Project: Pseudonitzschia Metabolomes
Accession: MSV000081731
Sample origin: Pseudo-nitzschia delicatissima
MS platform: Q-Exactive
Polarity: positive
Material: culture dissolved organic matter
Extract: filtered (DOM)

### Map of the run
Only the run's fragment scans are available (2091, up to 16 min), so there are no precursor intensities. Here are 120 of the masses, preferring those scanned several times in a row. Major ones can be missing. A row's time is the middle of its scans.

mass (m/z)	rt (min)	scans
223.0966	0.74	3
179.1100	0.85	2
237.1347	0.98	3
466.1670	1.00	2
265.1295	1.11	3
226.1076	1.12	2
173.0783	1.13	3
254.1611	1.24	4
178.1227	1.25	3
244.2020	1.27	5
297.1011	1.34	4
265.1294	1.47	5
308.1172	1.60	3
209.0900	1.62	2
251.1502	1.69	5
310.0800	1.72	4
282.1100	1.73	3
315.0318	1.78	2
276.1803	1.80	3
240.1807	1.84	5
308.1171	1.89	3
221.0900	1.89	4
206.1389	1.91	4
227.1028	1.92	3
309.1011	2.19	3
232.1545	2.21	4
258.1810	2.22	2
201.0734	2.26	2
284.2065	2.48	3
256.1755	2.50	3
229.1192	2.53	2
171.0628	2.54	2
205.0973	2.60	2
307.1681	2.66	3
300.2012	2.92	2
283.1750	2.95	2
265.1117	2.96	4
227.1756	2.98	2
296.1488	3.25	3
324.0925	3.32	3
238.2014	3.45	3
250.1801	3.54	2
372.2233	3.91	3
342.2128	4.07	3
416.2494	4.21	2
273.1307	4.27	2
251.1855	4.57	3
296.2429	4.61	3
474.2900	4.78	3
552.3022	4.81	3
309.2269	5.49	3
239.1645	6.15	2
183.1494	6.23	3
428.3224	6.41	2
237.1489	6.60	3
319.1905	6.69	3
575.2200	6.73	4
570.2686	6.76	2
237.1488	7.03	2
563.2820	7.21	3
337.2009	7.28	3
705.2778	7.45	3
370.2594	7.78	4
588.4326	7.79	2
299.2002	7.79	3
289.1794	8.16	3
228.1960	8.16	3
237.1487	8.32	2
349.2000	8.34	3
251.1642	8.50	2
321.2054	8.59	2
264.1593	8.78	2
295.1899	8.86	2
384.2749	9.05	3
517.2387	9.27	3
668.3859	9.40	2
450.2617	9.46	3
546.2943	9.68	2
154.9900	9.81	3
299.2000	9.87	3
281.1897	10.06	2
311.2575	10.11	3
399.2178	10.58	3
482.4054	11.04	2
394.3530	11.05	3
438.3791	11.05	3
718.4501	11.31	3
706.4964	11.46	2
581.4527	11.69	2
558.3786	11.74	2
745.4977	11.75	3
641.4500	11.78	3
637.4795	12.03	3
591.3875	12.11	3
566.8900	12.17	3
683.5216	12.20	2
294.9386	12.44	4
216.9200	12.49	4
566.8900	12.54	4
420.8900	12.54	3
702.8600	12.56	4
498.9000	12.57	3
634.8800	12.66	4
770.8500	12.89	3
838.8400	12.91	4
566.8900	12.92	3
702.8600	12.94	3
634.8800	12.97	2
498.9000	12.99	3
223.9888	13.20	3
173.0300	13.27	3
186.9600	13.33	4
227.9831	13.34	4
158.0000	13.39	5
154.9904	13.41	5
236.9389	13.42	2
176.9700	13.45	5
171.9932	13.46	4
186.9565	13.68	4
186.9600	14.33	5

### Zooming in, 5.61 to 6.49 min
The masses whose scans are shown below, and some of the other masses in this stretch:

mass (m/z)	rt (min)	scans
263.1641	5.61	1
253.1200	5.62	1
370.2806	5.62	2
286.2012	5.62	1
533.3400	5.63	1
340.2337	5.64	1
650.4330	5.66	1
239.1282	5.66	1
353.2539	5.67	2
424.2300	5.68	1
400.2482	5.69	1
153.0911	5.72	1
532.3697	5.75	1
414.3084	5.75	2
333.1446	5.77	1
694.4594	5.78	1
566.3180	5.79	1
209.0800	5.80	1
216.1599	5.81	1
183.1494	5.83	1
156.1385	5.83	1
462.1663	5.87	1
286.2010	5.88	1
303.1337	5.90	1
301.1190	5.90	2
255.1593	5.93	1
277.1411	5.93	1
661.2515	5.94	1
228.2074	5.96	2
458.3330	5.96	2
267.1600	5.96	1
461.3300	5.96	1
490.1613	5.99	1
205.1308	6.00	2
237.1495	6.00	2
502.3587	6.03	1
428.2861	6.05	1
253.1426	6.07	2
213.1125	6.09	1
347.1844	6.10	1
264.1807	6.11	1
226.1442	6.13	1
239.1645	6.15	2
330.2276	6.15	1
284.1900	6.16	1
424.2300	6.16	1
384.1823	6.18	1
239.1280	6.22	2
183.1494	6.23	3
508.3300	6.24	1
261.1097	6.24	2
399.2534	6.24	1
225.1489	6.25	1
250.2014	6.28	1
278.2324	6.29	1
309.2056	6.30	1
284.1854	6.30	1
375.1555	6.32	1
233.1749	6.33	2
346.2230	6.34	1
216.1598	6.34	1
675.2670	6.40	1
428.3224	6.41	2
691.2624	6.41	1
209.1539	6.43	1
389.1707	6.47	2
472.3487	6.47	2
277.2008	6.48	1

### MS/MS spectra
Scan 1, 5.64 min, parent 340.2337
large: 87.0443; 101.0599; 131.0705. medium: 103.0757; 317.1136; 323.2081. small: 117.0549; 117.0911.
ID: Likely formula C15H30O7 ([M+NH4]+, ion C15H34NO7+).
Annotated peaks:
- 87.0443 C4H7O2+
- 101.0599 C5H9O2+
- 103.0757 C5H11O2+
- 117.0549 C5H9O3+
- 117.0911 C6H13O2+
- 131.0705 C6H11O3+
- 323.2081 C15H31O7+ (NH3 lost)

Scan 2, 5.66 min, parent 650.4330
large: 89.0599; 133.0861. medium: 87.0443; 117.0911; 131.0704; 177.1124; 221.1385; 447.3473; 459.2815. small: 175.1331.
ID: Likely formula C29H60O14 ([M+NH4]+, ion C29H64NO14+). Likely class: Organooxygen compounds.
Annotated peaks:
- 87.0443 C4H7O2+
- 89.0599 C4H9O2+
- 117.0911 C6H13O2+
- 131.0704 C6H11O3+
- 133.0861 C6H13O3+
- 175.1331 C9H19O3+
- 177.1124 C8H17O4+
- 221.1385 C10H21O5+
- 459.2815 C20H43O11+

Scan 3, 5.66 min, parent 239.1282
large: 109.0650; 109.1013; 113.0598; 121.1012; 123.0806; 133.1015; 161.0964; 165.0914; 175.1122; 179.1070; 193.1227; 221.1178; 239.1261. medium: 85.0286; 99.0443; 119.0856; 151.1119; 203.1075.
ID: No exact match. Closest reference: Methyl jasmonate, CCC=CCC1C(=O)CCC1CC(=O)OC ([M+H]+ 225.1485), shifted by +13.9793 (+O -H2). Ion C13H19O4+, neutral C13H18O4. The link is tentative.
Annotated peaks:
- 99.0443 C5H7O2+
- 109.0650 C7H9O+
- 109.1013 C8H13+
- 119.0856 C9H11+
- 121.1012 C9H13+
- 123.0806 C8H11O+
- 133.1015 C10H13+
- 151.1119 C10H15O+ (C3H4O3 lost)
- 161.0964 C11H13O+ (C2H6O3 lost)
- 165.0914 C10H13O2+ (C3H6O2 lost)
- 175.1122 C12H15O+ (CH2O2 + H2O lost)
- 179.1070 C11H15O2+ (C2H4O2 lost)
- 193.1227 C12H17O2+ (CH2O2 lost)
- 203.1075 C13H15O2+ (2 H2O lost)
- 221.1178 C13H17O3+ (H2O lost)
- 239.1261 precursor

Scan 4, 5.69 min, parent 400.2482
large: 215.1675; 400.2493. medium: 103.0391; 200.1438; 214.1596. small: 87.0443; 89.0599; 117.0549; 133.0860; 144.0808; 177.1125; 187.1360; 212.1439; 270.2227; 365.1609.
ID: Best ion formula, uncertain: C24H34NO4+.
Annotated peaks:
- 87.0443 C4H7O2+
- 103.0391 C4H7O3+
- 117.0549 C5H9O3+
- 144.0808 C10H10N+
- 200.1438 C14H18N+
- 212.1439 C15H18N+
- 214.1596 C15H20N+
- 215.1675 C15H21N+•
- 270.2227 C19H28N+
- 400.2493 precursor

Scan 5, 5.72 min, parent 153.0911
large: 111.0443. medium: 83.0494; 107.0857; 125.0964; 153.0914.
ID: Composition C9H13O2+; not identified further.
Annotated peaks:
- 83.0494 C5H7O+ (C4H6O lost)
- 107.0857 C8H11+ (CH2O2 lost)
- 111.0443 C6H7O2+ (C3H6 lost)
- 125.0964 C8H13O+ (CO lost)
- 153.0914 precursor

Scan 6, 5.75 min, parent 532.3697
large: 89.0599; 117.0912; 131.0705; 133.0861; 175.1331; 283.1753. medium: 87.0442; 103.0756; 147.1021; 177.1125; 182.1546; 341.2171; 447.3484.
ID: Likely formula C24H50O11 ([M+NH4]+, ion C24H54NO11+). Likely class: Organooxygen compounds.
Annotated peaks:
- 87.0442 C4H7O2+
- 89.0599 C4H9O2+
- 103.0756 C5H11O2+
- 117.0912 C6H13O2+
- 131.0705 C6H11O3+
- 133.0861 C6H13O3+
- 147.1021 C7H15O3+
- 175.1331 C9H19O3+
- 177.1125 C8H17O4+
- 182.1546 C11H20NO+
- 283.1753 C12H27O7+
- 341.2171 C15H33O8+
Candidates for C24H50O11 [M+NH4]+, with the chance of each:
- CC(CO)OCC(C)OCC(C)OCC(C)OCCOCCOCCOCCOCCOCCO (in silico) 0.16
- none of these 0.84

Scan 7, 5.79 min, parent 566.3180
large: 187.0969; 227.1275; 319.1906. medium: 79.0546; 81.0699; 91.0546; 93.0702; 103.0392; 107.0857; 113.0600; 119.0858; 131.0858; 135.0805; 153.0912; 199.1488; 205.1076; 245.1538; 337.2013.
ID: Fragments with one fitting formula: 135.0805 C9H11O+, 131.0858 C10H11+, 119.0858 C9H11+, 113.0600 C6H9O2+, 107.0857 C8H11+, 103.0392 C4H7O3+, 93.0702 C7H9+, 91.0546 C7H7+, 81.0699 C6H9+, 79.0546 C6H7+.

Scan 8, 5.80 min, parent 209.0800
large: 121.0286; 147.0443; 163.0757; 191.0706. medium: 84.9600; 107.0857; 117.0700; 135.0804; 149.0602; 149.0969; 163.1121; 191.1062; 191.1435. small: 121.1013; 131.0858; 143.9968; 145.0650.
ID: Best ion formula, uncertain: C11H13O4+. A better scan would help confirm this.
Annotated peaks:
- 107.0857 C8H11+
- 117.0700 C9H9+ (C2H4O4 lost)
- 121.0286 C7H5O2+ (C4H8O2 lost)
- 121.1013 C9H13+ (C2O4 lost)
- 131.0858 C10H11+ (CH2O4 lost)
- 135.0804 C9H11O+ (C2H2O3 lost)
- 145.0650 C10H9O+ (CH2O2 + H2O lost)
- 147.0443 C9H7O2+ (C2H6O2 lost)
- 149.0602 C9H9O2+ (C2H4O2 lost)
- 163.0757 C10H11O2+ (CH2O2 lost)
- 191.0706 C11H11O3+ (H2O lost)

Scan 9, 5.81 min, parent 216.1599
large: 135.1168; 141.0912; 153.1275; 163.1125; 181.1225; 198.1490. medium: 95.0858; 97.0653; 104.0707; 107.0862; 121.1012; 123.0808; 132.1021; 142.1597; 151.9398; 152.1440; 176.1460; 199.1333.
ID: Likely formula C11H21NO3 ([M+H]+, ion C11H22NO3+). Likely class: Carboxylic acids and derivatives. A better scan would help confirm this.
Annotated peaks:
- 95.0858 C7H11+
- 97.0653 C6H9O+
- 104.0707 C4H10NO2+
- 107.0862 C8H11+
- 121.1012 C9H13+
- 123.0808 C8H11O+
- 132.1021 C6H14NO2+ (C5H8O lost)
- 135.1168 C10H15+
- 141.0912 C8H13O2+ (C3H9NO lost)
- 142.1597 C9H20N+ (C2H2O3 lost)
- 152.1440 C10H18N+ (CH2O2 + H2O lost)
- 153.1275 C10H17O+ (CH5NO2 lost)
- 163.1125 C11H15O+ (2 H2O + NH3 lost)
- 181.1225 C11H17O2+ (H2O + NH3 lost)
- 198.1490 C11H20NO2+ (H2O lost)
- 199.1333 C11H19O3+ (NH3 lost)

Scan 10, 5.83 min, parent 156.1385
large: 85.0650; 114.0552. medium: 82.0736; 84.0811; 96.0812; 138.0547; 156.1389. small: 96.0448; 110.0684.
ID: Composition C9H18NO+; not identified further.
Annotated peaks:
- 84.0811 C5H10N+ (C4H8O lost)
- 85.0650 C5H9O+ (C4H9N lost)
- 96.0812 C6H10N+ (C3H8O lost)
- 156.1389 precursor

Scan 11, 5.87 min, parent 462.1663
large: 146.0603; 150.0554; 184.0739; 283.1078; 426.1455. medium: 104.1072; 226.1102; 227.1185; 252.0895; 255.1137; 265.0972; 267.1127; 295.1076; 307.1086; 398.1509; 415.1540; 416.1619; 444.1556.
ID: Likely formula C25H23N3O6 ([M+H]+, ion C25H24N3O6+).
Annotated peaks:
- 104.1072 C5H14NO+
- 146.0603 C9H8NO+
- 150.0554 C8H8NO2+
- 226.1102 C14H14N2O+•
- 227.1185 C14H15N2O+
- 252.0895 C15H12N2O2+•
- 255.1137 C15H15N2O2+
- 265.0972 C16H13N2O2+
- 267.1127 C16H15N2O2+
- 283.1078 C16H15N2O3+
- 295.1076 C17H15N2O3+
- 307.1086 C18H15N2O3+
- 398.1509 C24H20N3O3+ (CH2O2 + H2O lost)
- 415.1540 C24H21N3O4+•
- 416.1619 C24H22N3O4+ (CH2O2 lost)
- 426.1455 C25H20N3O4+ (2 H2O lost)
- 444.1556 C25H22N3O5+ (H2O lost)

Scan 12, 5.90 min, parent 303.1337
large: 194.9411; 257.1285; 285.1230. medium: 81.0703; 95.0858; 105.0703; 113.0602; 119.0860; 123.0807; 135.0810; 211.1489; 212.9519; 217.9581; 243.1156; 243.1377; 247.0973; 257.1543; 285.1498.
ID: Likely formula C16H18N2O4 ([M+H]+, ion C16H19N2O4+).
Annotated peaks:
- 81.0703 C6H9+
- 95.0858 C7H11+
- 105.0703 C8H9+
- 113.0602 C6H9O2+
- 119.0860 C9H11+
- 123.0807 C8H11O+
- 135.0810 C9H11O+
- 247.0973 C14H15O4+ (C2H4N2 lost)
- 257.1285 C15H17N2O2+ (CH2O2 lost)
- 285.1230 C16H17N2O3+ (H2O lost)

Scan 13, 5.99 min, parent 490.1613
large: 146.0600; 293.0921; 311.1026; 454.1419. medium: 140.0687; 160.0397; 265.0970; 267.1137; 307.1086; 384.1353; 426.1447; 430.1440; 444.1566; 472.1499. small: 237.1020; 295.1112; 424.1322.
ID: Likely formula C26H23N3O7 ([M+H]+, ion C26H24N3O7+). Likely class: Benzene and substituted derivatives.
Annotated peaks:
- 146.0600 C9H8NO+
- 160.0397 C9H6NO2+
- 237.1020 C15H13N2O+
- 265.0970 C16H13N2O2+
- 267.1137 C16H15N2O2+
- 293.0921 C17H13N2O3+
- 295.1112 C22H15O+
- 307.1086 C18H15N2O3+
- 311.1026 C17H15N2O4+
- 384.1353 C23H18N3O3+
- 426.1447 C25H20N3O4+ (CH2O2 + H2O lost)
- 444.1566 C25H22N3O5+ (CH2O2 lost)
- 454.1419 C26H20N3O5+ (2 H2O lost)
- 472.1499 C26H22N3O6+ (H2O lost)

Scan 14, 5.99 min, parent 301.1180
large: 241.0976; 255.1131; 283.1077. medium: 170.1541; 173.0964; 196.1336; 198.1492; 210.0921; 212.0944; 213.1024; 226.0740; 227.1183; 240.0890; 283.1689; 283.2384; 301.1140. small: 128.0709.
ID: Composition C16H17N2O4+; not identified further.
Annotated peaks:
- 128.0709 C6H10NO2+
- 173.0964 C12H13O+
- 210.0921 C14H12NO+ (C2H5NO3 lost)
- 213.1024 C13H13N2O+ (C3H4O3 lost)
- 227.1183 C14H15N2O+ (C2H2O3 lost)
- 240.0890 C14H12N2O2+•
- 241.0976 C14H13N2O2+ (C2H4O2 lost)
- 255.1131 C15H15N2O2+ (CH2O2 lost)
- 283.1077 C16H15N2O3+ (H2O lost)

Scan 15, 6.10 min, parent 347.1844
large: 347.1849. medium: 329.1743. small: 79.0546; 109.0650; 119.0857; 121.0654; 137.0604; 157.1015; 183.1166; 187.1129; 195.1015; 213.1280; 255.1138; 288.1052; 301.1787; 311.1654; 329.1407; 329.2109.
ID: Best ion formula, uncertain: C20H27O5+.
Annotated peaks:
- 79.0546 C6H7+
- 109.0650 C7H9O+
- 119.0857 C9H11+
- 121.0654 C8H9O+
- 137.0604 C8H9O2+
- 157.1015 C12H13+
- 183.1166 C14H15+
- 187.1129 C13H15O+
- 195.1015 C11H15O3+
- 213.1280 C15H17O+
- 311.1654 C20H23O3+ (2 H2O lost)
- 329.1743 C20H25O4+ (H2O lost)
- 347.1849 precursor

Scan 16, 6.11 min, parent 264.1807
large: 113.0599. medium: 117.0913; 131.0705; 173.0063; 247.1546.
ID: Likely formula C12H22O5 ([M+NH4]+, ion C12H26NO5+).
Annotated peaks:
- 113.0599 C6H9O2+
- 117.0913 C6H13O2+
- 131.0705 C6H11O3+
- 247.1546 C12H23O5+ (NH3 lost)

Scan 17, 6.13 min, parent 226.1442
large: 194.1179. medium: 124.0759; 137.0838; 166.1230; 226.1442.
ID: Likely formula C12H19NO3 ([M+H]+, ion C12H20NO3+).
Annotated peaks:
- 124.0759 C7H10NO+
- 137.0838 C8H11NO+•
- 166.1230 C10H16NO+ (C2H4O2 lost)
- 194.1179 C11H16NO2+ (CH4O lost)
- 226.1442 precursor

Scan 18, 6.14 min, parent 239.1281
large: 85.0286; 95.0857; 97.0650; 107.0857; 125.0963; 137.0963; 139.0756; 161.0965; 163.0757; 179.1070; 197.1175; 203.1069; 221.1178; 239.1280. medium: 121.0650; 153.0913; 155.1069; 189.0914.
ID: Composition C13H19O4+; not identified further.
Annotated peaks:
- 85.0286 C4H5O2+
- 95.0857 C7H11+
- 97.0650 C6H9O+
- 107.0857 C8H11+
- 121.0650 C8H9O+
- 125.0963 C8H13O+
- 137.0963 C9H13O+
- 139.0756 C8H11O2+
- 153.0913 C9H13O2+ (C4H6O2 lost)
- 155.1069 C9H15O2+ (C4H4O2 lost)
- 161.0965 C11H13O+ (C2H6O3 lost)
- 163.0757 C10H11O2+ (C3H8O2 lost)
- 179.1070 C11H15O2+ (C2H4O2 lost)
- 189.0914 C12H13O2+
- 197.1175 C11H17O3+ (C2H2O lost)
- 203.1069 C13H15O2+ (2 H2O lost)
- 221.1178 C13H17O3+ (H2O lost)
- 239.1280 precursor

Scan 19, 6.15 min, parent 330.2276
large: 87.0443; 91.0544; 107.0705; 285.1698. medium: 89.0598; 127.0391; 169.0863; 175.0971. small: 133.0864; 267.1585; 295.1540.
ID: Composition C17H32NO5+; not identified further.
Annotated peaks:
- 87.0443 C4H7O2+
- 91.0544 C7H7+
- 107.0705 C4H11O3+
- 127.0391 C6H7O3+
- 169.0863 C9H13O3+
- 175.0971 C8H15O4+
- 267.1585 C15H23O4+
- 285.1698 C15H25O5+ (C2H7N lost)

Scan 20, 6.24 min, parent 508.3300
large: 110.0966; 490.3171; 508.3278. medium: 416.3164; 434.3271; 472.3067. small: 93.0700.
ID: Likely formula C28H45NO7 ([M+H]+, ion C28H46NO7+).
Annotated peaks:
- 93.0700 C7H9+
- 110.0966 C7H12N+
- 416.3164 C26H42NO3+ (C2H4O4 lost)
- 434.3271 C26H44NO4+ (C2H2O3 lost)
- 472.3067 C28H42NO5+ (2 H2O lost)
- 490.3171 C28H44NO6+ (H2O lost)
- 508.3278 precursor

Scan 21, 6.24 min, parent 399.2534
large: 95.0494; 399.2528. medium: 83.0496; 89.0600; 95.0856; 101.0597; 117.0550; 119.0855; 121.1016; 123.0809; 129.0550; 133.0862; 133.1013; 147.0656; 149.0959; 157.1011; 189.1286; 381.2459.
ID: Likely formula C25H34O4 ([M+H]+, ion C25H35O4+).
Annotated peaks:
- 83.0496 C5H7O+
- 95.0494 C6H7O+
- 95.0856 C7H11+
- 101.0597 C5H9O2+
- 117.0550 C5H9O3+
- 119.0855 C9H11+
- 121.1016 C9H13+
- 123.0809 C8H11O+
- 129.0550 C6H9O3+
- 133.1013 C10H13+
- 147.0656 C6H11O4+
- 149.0959 C10H13O+
- 157.1011 C12H13+
- 189.1286 C13H17O+
- 399.2528 precursor
Candidates for C25H34O4 [M+H]+, with the chance of each:
- CC(=CC=CC(C)CCC=C(C)CC1OC(=O)C(C)=C1O)CCCc1ccoc1 0.14
- none of these 0.86

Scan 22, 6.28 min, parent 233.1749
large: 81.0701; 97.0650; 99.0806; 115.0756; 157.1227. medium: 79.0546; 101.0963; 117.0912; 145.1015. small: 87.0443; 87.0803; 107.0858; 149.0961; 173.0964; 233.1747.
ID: Composition C12H25O4+; not identified further.
Annotated peaks:
- 79.0546 C6H7+
- 81.0701 C6H9+
- 87.0443 C4H7O2+
- 87.0803 C5H11O+
- 97.0650 C6H9O+
- 99.0806 C6H11O+
- 101.0963 C6H13O+
- 107.0858 C8H11+
- 115.0756 C6H11O2+
- 117.0912 C6H13O2+
- 145.1015 C11H13+
- 149.0961 C10H13O+
- 157.1227 C9H17O2+ (C3H8O2 lost)
- 233.1747 precursor

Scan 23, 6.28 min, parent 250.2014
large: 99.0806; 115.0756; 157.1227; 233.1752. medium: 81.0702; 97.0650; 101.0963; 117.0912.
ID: Likely formula C12H24O4 ([M+NH4]+, ion C12H28NO4+).
Annotated peaks:
- 81.0702 C6H9+
- 97.0650 C6H9O+
- 99.0806 C6H11O+
- 101.0963 C6H13O+
- 115.0756 C6H11O2+
- 117.0912 C6H13O2+
- 157.1227 C9H17O2+
- 233.1752 C12H25O4+ (NH3 lost)

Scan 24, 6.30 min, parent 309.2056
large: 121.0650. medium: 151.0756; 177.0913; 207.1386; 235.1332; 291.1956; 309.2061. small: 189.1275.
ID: Best ion formula, uncertain: C18H29O4+.
Annotated peaks:
- 121.0650 C8H9O+
- 151.0756 C9H11O2+
- 177.0913 C11H13O2+
- 189.1275 C13H17O+
- 207.1386 C13H19O2+
- 235.1332 C14H19O3+ (C4H10O lost)
- 291.1956 C18H27O3+ (H2O lost)
- 309.2061 precursor

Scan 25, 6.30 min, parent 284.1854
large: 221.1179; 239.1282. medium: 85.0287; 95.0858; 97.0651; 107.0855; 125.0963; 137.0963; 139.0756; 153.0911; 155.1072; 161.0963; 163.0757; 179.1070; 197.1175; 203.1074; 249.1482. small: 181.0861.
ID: Formula only (level 4): ion C15H26NO4+; adduct uncertain.
Annotated peaks:
- 85.0287 C4H5O2+
- 95.0858 C7H11+
- 97.0651 C6H9O+
- 107.0855 C8H11+
- 125.0963 C8H13O+
- 137.0963 C9H13O+
- 139.0756 C8H11O2+
- 153.0911 C9H13O2+
- 155.1072 C9H15O2+
- 179.1070 C11H15O2+
- 181.0861 C10H13O3+
- 197.1175 C11H17O3+ (C4H9NO lost)
- 203.1074 C13H15O2+
- 221.1179 C13H17O3+
- 239.1282 C13H19O4+ (C2H7N lost)
- 249.1482 C15H21O3+ (H2O + NH3 lost)

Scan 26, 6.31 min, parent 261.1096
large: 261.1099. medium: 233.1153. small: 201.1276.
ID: Composition C13H18NaO4+; not identified further.
Annotated peaks:
- 233.1153 C12H18NaO3+ (CO lost)
- 261.1099 precursor

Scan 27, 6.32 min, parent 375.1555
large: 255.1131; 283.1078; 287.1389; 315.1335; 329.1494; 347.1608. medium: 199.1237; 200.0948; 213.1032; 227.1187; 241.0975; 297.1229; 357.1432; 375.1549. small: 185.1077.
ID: Likely formula C19H22N2O6 ([M+H]+, ion C19H23N2O6+).
Annotated peaks:
- 185.1077 C12H13N2+
- 199.1237 C13H15N2+
- 213.1032 C13H13N2O+
- 227.1187 C14H15N2O+
- 241.0975 C14H13N2O2+
- 255.1131 C15H15N2O2+
- 283.1078 C16H15N2O3+ (C3H8O3 lost)
- 287.1389 C16H19N2O3+ (C3H4O3 lost)
- 297.1229 C17H17N2O3+ (C2H6O3 lost)
- 315.1335 C17H19N2O4+ (C2H4O2 lost)
- 329.1494 C18H21N2O4+ (CH2O2 lost)
- 347.1608 C18H23N2O5+ (CO lost)
- 375.1549 precursor
Candidates for C19H22N2O6 [M+H]+, with the chance of each:
- COC(=O)CCc1c(C=O)[nH]c(C=C2NC(=O)C(CCC(=O)O)=C2C)c1C (in silico) 0.08
- Cc1c(C=O)[nH]c(Cc2[nH]c(C=O)c(C)c2CCC(=O)O)c1CCC(=O)O 0.04
- COC(=O)CCc1c(C=C2NC(=O)C(C)=C2CCC(=O)O)[nH]c(C=O)c1C (in silico) 0.03
- COC(=O)CCC1=C(C)C(=O)NC1=Cc1[nH]c(C=O)c(C)c1CCC(=O)O (in silico) 0.03
- none of these 0.82

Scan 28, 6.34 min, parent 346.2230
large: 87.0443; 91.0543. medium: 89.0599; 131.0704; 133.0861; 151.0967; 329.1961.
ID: Composition C17H32NO6+; not identified further.
Annotated peaks:
- 87.0443 C4H7O2+
- 89.0599 C4H9O2+
- 91.0543 C7H7+
- 131.0704 C6H11O3+
- 133.0861 C6H13O3+
- 151.0967 C6H15O4+
- 329.1961 C17H29O6+ (NH3 lost)

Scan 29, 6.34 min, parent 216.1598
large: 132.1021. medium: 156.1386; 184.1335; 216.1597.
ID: Likely formula C11H21NO3 ([M+H]+, ion C11H22NO3+). Likely class: Carboxylic acids and derivatives.
Annotated peaks:
- 132.1021 C6H14NO2+ (C5H8O lost)
- 156.1386 C9H18NO+ (C2H4O2 lost)
- 184.1335 C10H18NO2+ (CH4O lost)
- 216.1597 precursor

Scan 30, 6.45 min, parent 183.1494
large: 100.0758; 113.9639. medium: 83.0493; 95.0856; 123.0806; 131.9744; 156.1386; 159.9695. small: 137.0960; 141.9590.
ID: Likely formula C10H18N2O ([M+H]+, ion C10H19N2O+).
Annotated peaks:
- 83.0493 C5H7O+
- 95.0856 C7H11+ (C3H8N2O lost)
- 100.0758 C5H10NO+ (C5H9N lost)
- 123.0806 C8H11O+ (C2H8N2 lost)
- 137.0960 C9H13O+ (CH6N2 lost)
- 156.1386 C9H18NO+ (HCN lost)

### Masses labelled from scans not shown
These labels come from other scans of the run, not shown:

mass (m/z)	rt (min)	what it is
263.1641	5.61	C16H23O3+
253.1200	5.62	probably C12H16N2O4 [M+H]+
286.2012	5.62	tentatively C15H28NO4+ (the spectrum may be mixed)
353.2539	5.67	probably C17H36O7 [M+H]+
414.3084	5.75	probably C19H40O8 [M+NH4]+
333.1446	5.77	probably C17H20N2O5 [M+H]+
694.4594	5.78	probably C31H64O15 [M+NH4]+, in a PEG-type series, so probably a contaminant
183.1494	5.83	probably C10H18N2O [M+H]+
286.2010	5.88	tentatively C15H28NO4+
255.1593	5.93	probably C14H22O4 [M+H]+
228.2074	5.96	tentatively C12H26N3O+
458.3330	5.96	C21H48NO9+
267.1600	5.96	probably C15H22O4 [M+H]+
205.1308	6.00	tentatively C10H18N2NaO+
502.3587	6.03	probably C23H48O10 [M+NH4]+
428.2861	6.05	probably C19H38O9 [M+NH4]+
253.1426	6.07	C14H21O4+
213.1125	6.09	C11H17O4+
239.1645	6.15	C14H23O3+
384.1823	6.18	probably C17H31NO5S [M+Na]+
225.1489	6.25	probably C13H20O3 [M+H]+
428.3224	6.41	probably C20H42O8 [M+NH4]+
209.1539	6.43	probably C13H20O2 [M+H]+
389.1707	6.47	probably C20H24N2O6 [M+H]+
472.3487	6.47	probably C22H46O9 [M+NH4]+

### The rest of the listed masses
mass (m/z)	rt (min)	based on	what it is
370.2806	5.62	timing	probably [M+NH4]+ of the molecule that gives 353.2539 (C17H36O7)
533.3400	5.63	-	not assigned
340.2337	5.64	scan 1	probably C15H30O7 [M+NH4]+
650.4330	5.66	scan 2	probably C29H60O14 [M+NH4]+, in a PEG-type series, so probably a contaminant
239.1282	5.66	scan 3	probably C13H18O4 [M+H]+
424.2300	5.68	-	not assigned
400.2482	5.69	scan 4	tentatively C24H34NO4+
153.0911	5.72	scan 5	C9H13O2+
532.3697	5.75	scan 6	probably C24H50O11 [M+NH4]+, in a PEG-type series, so probably a contaminant
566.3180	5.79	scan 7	not assigned
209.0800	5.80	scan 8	tentatively C11H13O4+
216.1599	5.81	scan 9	probably C11H21NO3 [M+H]+
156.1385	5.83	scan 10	C9H18NO+
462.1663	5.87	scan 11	probably C25H23N3O6 [M+H]+
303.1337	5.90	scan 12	probably C16H18N2O4 [M+H]+
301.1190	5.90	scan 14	C16H17N2O4+
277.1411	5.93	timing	probably [M+Na]+ of the molecule that gives 255.1593 (C14H22O4)
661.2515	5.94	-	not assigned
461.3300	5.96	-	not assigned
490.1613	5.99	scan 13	probably C26H23N3O7 [M+H]+
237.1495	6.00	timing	probably [M+H-H2O]+ of the molecule that gives 255.1593 (C14H22O4)
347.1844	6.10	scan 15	tentatively C20H27O5+
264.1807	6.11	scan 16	probably C12H22O5 [M+NH4]+
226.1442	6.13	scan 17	probably C12H19NO3 [M+H]+
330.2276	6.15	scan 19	C17H32NO5+
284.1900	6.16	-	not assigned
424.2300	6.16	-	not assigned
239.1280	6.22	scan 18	C13H19O4+
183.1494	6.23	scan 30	probably C10H18N2O [M+H]+
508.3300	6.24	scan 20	probably C28H45NO7 [M+H]+
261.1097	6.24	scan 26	C13H18NaO4+
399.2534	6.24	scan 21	probably C25H34O4 [M+H]+
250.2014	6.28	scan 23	probably C12H24O4 [M+NH4]+
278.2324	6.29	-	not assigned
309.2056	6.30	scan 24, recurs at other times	tentatively C18H29O4+ (perhaps background, or a peak's tail)
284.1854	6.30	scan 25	C15H26NO4+
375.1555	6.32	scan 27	probably C19H22N2O6 [M+H]+
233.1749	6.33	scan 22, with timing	probably [M+H]+ of the molecule that gives 250.2014 (C12H24O4)
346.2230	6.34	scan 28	C17H32NO6+, in a PEG-type series, so probably a contaminant
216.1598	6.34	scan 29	probably C11H21NO3 [M+H]+
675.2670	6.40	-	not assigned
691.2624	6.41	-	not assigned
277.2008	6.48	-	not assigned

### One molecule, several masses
- At 5.67 min, 2 masses probably come from one molecule, C17H36O7: 353.2539 [M+H]+ and 370.2806 [M+NH4]+.
- At 5.93 min, 3 masses probably come from one molecule, C14H22O4: 255.1593 [M+H]+, 277.1411 [M+Na]+ and 237.1495 [M+H-H2O]+.
- At 6.28 min, 2 masses probably come from one molecule, C12H24O4: 250.2014 [M+NH4]+ and 233.1749 [M+H]+.